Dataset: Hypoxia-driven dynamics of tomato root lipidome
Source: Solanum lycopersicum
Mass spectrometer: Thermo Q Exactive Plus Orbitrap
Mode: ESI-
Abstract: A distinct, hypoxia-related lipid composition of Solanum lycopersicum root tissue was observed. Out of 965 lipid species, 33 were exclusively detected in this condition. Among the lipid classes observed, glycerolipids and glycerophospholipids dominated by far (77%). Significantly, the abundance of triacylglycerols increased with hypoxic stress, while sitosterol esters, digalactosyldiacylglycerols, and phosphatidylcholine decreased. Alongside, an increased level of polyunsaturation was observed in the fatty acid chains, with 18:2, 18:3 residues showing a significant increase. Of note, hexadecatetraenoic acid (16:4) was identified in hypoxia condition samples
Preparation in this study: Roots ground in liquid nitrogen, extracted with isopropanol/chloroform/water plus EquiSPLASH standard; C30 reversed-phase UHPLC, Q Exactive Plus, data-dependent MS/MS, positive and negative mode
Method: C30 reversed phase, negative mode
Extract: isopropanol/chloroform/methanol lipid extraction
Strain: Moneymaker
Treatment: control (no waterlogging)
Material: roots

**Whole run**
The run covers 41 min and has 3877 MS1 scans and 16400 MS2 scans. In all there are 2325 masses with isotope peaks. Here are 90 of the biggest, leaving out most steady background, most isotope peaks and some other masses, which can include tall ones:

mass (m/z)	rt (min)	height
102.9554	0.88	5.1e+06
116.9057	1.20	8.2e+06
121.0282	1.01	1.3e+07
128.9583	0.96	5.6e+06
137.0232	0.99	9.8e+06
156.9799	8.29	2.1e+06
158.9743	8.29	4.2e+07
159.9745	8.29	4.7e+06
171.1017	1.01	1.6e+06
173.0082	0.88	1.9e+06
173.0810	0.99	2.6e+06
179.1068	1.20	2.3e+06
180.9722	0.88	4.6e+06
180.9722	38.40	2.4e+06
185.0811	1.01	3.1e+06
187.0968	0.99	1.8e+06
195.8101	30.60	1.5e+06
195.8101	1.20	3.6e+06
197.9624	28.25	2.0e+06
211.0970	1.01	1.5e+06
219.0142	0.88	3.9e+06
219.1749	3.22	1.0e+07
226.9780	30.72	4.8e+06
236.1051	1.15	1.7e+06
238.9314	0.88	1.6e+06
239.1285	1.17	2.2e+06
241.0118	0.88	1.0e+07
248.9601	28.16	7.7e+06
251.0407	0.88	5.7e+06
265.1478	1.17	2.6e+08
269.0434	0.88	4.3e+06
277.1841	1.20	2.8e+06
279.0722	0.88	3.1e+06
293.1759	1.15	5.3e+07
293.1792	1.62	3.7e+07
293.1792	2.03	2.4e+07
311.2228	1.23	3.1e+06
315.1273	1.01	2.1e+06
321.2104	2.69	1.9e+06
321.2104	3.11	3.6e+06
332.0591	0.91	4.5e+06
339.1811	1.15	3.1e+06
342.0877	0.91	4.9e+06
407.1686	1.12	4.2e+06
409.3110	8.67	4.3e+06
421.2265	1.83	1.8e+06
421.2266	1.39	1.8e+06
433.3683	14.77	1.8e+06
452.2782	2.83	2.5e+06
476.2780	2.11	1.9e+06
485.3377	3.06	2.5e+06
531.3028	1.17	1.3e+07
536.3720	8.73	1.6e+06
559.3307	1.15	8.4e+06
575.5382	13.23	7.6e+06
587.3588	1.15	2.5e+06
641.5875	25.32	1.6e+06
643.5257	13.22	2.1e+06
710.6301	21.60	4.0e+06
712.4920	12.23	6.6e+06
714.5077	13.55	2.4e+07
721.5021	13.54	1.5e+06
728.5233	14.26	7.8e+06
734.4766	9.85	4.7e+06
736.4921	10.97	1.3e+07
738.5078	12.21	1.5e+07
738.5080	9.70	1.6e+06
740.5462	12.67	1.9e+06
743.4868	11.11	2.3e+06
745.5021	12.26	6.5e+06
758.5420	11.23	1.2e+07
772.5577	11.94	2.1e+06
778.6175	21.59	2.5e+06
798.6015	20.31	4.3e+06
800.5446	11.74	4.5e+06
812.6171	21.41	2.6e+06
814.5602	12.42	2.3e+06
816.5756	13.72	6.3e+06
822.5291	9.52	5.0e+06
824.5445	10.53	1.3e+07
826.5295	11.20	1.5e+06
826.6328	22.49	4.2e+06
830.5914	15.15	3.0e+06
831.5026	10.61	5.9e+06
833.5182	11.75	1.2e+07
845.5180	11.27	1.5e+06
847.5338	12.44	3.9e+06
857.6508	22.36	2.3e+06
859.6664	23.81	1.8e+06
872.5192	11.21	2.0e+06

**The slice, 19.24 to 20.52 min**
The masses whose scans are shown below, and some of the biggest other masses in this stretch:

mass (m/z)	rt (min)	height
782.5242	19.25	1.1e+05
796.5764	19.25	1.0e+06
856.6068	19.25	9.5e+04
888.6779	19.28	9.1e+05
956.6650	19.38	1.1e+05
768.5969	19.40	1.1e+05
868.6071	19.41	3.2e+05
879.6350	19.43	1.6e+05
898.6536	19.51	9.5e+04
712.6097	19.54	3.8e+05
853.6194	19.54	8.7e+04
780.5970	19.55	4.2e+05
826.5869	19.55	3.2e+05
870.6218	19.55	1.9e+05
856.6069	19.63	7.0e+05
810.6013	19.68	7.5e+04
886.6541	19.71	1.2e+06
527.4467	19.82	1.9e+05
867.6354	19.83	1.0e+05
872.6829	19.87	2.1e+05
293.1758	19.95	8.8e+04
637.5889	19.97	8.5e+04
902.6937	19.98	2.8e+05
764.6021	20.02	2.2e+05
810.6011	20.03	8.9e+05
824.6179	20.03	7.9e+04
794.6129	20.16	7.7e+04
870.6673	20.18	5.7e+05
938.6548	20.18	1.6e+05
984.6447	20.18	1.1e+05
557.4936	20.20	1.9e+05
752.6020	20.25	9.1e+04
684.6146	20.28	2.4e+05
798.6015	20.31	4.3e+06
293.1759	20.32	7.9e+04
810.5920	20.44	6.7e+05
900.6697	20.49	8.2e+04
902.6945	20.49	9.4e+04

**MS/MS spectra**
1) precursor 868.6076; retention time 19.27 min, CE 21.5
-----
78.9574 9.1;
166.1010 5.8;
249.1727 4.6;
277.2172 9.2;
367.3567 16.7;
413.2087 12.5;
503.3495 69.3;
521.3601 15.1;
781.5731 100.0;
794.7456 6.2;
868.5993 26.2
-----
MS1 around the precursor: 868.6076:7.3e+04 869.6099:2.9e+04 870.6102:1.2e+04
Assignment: C48H87NO10P-; most likely C48H88NO10P as [M-H]-. No structure assigned.
Annotated peaks:
- 277.2172: C18H29O2-
- 367.3567: C24H47O2-
- 413.2087: C21H34O6P-
- 503.3495: C27H52O6P-
- 521.3601: C27H54O7P-
- 781.5731: C45H82O8P- loss of C3H5NO2
- 868.5993: C48H87NO10P- (precursor)

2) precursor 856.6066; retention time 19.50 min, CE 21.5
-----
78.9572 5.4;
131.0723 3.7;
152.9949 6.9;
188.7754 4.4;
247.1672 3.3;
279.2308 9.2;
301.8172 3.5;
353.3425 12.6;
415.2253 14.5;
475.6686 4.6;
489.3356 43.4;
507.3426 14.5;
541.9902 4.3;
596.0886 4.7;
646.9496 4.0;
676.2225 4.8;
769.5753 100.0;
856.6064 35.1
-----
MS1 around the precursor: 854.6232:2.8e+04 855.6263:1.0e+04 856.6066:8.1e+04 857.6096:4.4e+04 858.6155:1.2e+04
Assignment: C47H87NO10P-; most likely C47H88NO10P as [M-H]-. No structure assigned.
Annotated peaks:
- 152.9949: C3H6O5P-
- 353.3425: C23H45O2-
- 415.2253: C21H36O6P-
- 489.3356: C26H50O6P-
- 769.5753: C44H82O8P- loss of C3H5NO2
- 856.6064: C47H87NO10P- (precursor)

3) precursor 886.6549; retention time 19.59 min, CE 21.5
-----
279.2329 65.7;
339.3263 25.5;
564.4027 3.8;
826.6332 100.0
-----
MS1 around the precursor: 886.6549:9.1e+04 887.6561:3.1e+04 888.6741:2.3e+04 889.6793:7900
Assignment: Level 3: PC 18:2_22:0 | C48H92NO8P | [M+HCOO]-. Double-bond positions are not determined.
Annotated peaks:
- 279.2329: C18H31O2-
- 339.3263: C22H43O2-
- 826.6332: C47H89NO8P- loss of C2H4O2

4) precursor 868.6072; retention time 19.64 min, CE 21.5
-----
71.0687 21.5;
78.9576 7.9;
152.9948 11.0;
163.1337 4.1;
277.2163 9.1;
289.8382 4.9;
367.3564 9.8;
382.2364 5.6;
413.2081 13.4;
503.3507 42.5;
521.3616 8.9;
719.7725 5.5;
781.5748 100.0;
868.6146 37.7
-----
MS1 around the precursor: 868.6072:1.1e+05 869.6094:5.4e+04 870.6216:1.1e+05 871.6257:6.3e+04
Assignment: C48H87NO10P-; most likely C48H88NO10P as [M-H]-. No structure assigned. Likely class: Glycerophospholipids.
Annotated peaks:
- 152.9948: C3H6O5P-
- 163.1337: C8H19O3-
- 277.2163: C18H29O2-
- 382.2364: C17H37NO6P-
- 413.2081: C21H34O6P-
- 503.3507: C27H52O6P-
- 521.3616: C27H54O7P-
- 781.5748: C45H82O8P- loss of C3H5NO2
- 868.6146: C48H87NO10P- (precursor)

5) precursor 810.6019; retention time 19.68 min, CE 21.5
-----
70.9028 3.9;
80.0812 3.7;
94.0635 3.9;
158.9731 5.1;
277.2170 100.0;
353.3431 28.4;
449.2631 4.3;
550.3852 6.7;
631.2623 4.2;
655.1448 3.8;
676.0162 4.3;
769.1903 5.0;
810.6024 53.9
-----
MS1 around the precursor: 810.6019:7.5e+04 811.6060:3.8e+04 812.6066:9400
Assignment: C46H85NO8P-; most likely C46H86NO8P as [M-H]-. No structure assigned.
Annotated peaks:
- 277.2170: C18H29O2-
- 353.3431: C23H45O2-
- 810.6024: C46H85NO8P- (precursor)

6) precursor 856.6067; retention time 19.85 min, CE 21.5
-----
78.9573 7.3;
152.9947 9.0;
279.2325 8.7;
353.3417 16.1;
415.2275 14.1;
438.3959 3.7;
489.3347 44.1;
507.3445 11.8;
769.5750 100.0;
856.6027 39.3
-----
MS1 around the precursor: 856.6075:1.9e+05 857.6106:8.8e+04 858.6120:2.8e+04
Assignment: C47H87NO10P-; most likely C47H88NO10P as [M-H]-. No structure assigned. Likely class: Glycerophospholipids.
Annotated peaks:
- 152.9947: C3H6O5P-
- 279.2325: C18H31O2-
- 353.3417: C23H45O2-
- 415.2275: C28H31O3-
- 489.3347: C26H50O6P-
- 507.3445: C26H52O7P-
- 769.5750: C44H82O8P- loss of C3H5NO2
- 856.6027: C47H87NO10P- (precursor)

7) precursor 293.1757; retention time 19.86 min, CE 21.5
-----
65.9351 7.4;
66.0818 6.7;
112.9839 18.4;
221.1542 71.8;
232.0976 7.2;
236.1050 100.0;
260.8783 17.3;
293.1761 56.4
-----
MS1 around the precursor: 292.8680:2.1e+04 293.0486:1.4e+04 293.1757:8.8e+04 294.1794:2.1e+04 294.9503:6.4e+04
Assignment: C17H25O4-; most likely C17H26O4 as [M-H]-. No structure assigned.
Ranked candidates for C17H26O4 [M-H]-:
- CC(C)(C)C1=CC(O)(CCC(=O)O)C=C(C(C)(C)C)C1=O: 36%
- CCOC(=O)C1=CC(O)(C(C)(C)C)C(=O)C(C(C)(C)C)=C1: 4%
- (3,5-ditert-butyl-4-hydroxyphenyl) 3-hydroxypropanoate, CC(C)(C)c1cc(OC(=O)CCO)cc(C(C)(C)C)c1O: 4%
- something else: 56%
Annotated peaks:
- 221.1542: C14H21O2- loss of C3H4O2
- 236.1050: C13H16O4-•
- 293.1761: C17H25O4- (precursor)

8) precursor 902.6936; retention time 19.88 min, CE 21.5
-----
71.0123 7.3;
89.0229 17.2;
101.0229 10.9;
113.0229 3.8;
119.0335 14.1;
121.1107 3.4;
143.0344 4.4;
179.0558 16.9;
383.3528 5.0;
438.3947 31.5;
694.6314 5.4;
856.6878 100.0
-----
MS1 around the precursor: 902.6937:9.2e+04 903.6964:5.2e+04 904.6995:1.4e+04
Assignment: Composition C50H96NO12-; not identified further.
Annotated peaks:
- 143.0344: C6H7O4-
- 179.0558: C6H11O6-
- 383.3528: C24H47O3-
- 438.3947: C27H52NO3-
- 856.6878: C49H94NO10- loss of CH2O2

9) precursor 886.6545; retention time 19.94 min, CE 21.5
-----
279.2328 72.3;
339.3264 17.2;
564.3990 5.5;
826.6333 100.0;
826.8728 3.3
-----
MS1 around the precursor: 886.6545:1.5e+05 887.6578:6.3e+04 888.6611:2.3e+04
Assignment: The fragments point to phosphatidylcholine: PC 18:2_22:0, C48H92NO8P, [M+HCOO]-.
Annotated peaks:
- 279.2328: C18H31O2-
- 339.3264: C22H43O2-
- 826.6333: C47H89NO8P- loss of C2H4O2

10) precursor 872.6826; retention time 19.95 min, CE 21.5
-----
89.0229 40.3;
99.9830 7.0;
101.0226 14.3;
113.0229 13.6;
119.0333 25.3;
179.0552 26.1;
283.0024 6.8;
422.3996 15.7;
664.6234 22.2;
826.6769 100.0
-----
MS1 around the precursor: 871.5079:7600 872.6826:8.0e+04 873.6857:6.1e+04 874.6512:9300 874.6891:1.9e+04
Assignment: Composition C49H94NO11-; not identified further.
Annotated peaks:
- 179.0552: C6H11O6-
- 422.3996: C27H52NO2-
- 664.6234: C42H82NO4-
- 826.6769: C48H92NO9- loss of CH2O2

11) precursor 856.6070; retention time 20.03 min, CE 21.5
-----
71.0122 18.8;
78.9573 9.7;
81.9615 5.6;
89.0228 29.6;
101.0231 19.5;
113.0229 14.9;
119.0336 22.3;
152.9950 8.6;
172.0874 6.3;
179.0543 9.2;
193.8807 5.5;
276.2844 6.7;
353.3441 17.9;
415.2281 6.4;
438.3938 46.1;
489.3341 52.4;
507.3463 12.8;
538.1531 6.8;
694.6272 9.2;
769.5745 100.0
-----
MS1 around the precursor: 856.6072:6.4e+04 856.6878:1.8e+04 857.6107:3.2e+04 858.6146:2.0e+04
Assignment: Composition C47H87NO10P-; not identified further.
Annotated peaks:
- 152.9950: C3H6O5P-
- 415.2281: C28H31O3-
- 438.3938: C27H52NO3-
- 489.3341: C26H50O6P-
- 507.3463: C26H52O7P-
- 694.6272: C43H85NO3P- loss of C4H2O7
- 769.5745: C44H82O8P- loss of C3H5NO2

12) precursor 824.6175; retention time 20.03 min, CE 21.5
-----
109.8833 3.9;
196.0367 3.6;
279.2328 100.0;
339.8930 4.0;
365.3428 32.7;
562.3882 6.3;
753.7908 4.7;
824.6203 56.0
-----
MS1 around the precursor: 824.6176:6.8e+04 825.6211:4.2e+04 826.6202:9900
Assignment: PE 18:2_24:1, C47H88NO8P, [M-H]-; phosphatidylethanolamine by its class-specific fragments. Double-bond positions are not determined.
Annotated peaks:
- 279.2328: C18H31O2-
- 365.3428: C24H45O2-
- 562.3882: C29H57NO7P-
- 824.6203: C47H87NO8P- (precursor)

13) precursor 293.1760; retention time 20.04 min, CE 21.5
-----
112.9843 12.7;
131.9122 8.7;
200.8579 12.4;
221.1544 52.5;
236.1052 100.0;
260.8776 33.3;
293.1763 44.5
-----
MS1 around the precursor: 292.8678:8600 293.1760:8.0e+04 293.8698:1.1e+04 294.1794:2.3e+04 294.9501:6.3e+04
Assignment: C17H25O4-; most likely C17H26O4 as [M-H]-. No structure assigned.
Ranked candidates for C17H26O4 [M-H]-:
- CC(C)(C)C1=CC(O)(CCC(=O)O)C=C(C(C)(C)C)C1=O: 36%
- CCOC(=O)C1=CC(O)(C(C)(C)C)C(=O)C(C(C)(C)C)=C1: 4%
- (3,5-ditert-butyl-4-hydroxyphenyl) 3-hydroxypropanoate, CC(C)(C)c1cc(OC(=O)CCO)cc(C(C)(C)C)c1O: 4%
- something else: 56%
Annotated peaks:
- 221.1544: C14H21O2- loss of C3H4O2
- 236.1052: C13H16O4-•
- 293.1763: C17H25O4- (precursor)

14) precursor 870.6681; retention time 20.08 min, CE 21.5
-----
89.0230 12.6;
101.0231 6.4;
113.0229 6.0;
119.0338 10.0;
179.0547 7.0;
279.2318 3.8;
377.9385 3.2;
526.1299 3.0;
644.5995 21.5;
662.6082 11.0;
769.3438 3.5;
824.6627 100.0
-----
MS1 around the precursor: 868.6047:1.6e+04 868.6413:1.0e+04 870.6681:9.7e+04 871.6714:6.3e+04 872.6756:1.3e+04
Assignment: Composition C49H92NO11-; not identified further.
Annotated peaks:
- 644.5995: C42H78NO3-
- 662.6082: C42H80NO4-
- 824.6627: C48H90NO9- loss of CH2O2

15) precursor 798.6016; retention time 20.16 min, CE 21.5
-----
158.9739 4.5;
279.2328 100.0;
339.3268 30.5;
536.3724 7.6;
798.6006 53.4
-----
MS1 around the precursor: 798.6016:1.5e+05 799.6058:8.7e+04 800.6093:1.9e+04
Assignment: phosphatidylethanolamine; PE 18:2_22:0; C45H86NO8P; [M-H]-.
Annotated peaks:
- 279.2328: C18H31O2-
- 339.3268: C22H43O2-
- 536.3724: C27H55NO7P-
- 798.6006: C45H85NO8P- (precursor)

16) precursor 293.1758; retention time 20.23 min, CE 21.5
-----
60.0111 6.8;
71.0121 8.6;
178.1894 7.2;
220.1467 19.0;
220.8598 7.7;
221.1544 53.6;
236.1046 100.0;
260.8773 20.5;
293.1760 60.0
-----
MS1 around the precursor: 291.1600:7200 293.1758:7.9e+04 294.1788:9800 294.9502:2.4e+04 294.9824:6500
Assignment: C17H25O4-; most likely C17H26O4 as [M-H]-. No structure assigned.
Ranked candidates for C17H26O4 [M-H]-:
- CC(C)(C)C1=CC(O)(CCC(=O)O)C=C(C(C)(C)C)C1=O: 37%
- CCOC(=O)C1=CC(O)(C(C)(C)C)C(=O)C(C(C)(C)C)=C1: 4%
- (3,5-ditert-butyl-4-hydroxyphenyl) 3-hydroxypropanoate, CC(C)(C)c1cc(OC(=O)CCO)cc(C(C)(C)C)c1O: 4%
- something else: 55%
Annotated peaks:
- 220.1467: C14H20O2-•
- 221.1544: C14H21O2- loss of C3H4O2
- 236.1046: C13H16O4-•
- 293.1760: C17H25O4- (precursor)

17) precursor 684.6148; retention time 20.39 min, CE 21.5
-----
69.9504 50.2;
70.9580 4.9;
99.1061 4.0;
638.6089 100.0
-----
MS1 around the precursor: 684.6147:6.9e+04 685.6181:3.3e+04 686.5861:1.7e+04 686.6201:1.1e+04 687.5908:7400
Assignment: Composition C41H82NO6-; not identified further. Likely class: Sphingolipids.
Annotated peaks:
- 638.6089: C40H80NO4- loss of CH2O2

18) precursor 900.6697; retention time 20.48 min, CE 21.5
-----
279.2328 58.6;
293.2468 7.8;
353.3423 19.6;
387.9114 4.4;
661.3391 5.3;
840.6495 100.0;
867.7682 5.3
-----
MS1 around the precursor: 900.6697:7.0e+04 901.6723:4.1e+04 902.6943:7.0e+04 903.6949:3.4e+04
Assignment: phosphatidylcholine; PC 18:2_23:0; C49H94NO8P; [M+HCOO]-. Double-bond positions are not determined.
Annotated peaks:
- 279.2328: C18H31O2-
- 353.3423: C23H45O2-
- 840.6495: C48H91NO8P- loss of C2H4O2

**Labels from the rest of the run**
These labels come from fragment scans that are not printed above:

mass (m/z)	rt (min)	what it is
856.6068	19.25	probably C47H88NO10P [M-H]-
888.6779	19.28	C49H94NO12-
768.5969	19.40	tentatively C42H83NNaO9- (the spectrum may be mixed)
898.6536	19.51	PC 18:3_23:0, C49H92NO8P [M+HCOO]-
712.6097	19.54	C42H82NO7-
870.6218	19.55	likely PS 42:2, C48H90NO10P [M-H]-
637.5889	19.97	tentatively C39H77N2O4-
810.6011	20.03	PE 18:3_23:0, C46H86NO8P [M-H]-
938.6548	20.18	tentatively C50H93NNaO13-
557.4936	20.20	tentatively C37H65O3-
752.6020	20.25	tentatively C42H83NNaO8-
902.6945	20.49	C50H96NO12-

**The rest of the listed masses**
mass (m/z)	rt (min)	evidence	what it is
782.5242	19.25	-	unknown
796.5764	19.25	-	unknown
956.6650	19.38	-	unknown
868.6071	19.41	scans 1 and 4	probably C48H88NO10P [M-H]-
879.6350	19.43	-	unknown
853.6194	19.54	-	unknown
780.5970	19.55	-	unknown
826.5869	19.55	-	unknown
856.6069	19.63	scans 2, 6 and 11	probably C47H88NO10P [M-H]-
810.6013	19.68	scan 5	probably C46H86NO8P [M-H]-
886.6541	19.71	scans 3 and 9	PC 18:2_22:0, C48H92NO8P [M+HCOO]-
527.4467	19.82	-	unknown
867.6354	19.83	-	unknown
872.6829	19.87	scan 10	C49H94NO11-
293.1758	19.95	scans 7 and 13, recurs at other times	probably C17H26O4 [M-H]- (perhaps background, or a peak's tail)
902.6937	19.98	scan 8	C50H96NO12-
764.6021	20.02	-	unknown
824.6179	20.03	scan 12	PE 18:2_24:1, C47H88NO8P [M-H]-
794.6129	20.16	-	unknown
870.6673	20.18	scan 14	C49H92NO11-
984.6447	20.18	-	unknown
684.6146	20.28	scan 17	C41H82NO6-
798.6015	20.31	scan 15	PE 18:2_22:0, C45H86NO8P [M-H]-
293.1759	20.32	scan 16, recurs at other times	probably C17H26O4 [M-H]- (perhaps background, or a peak's tail)
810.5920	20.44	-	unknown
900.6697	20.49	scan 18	PC 18:2_23:0, C49H94NO8P [M+HCOO]-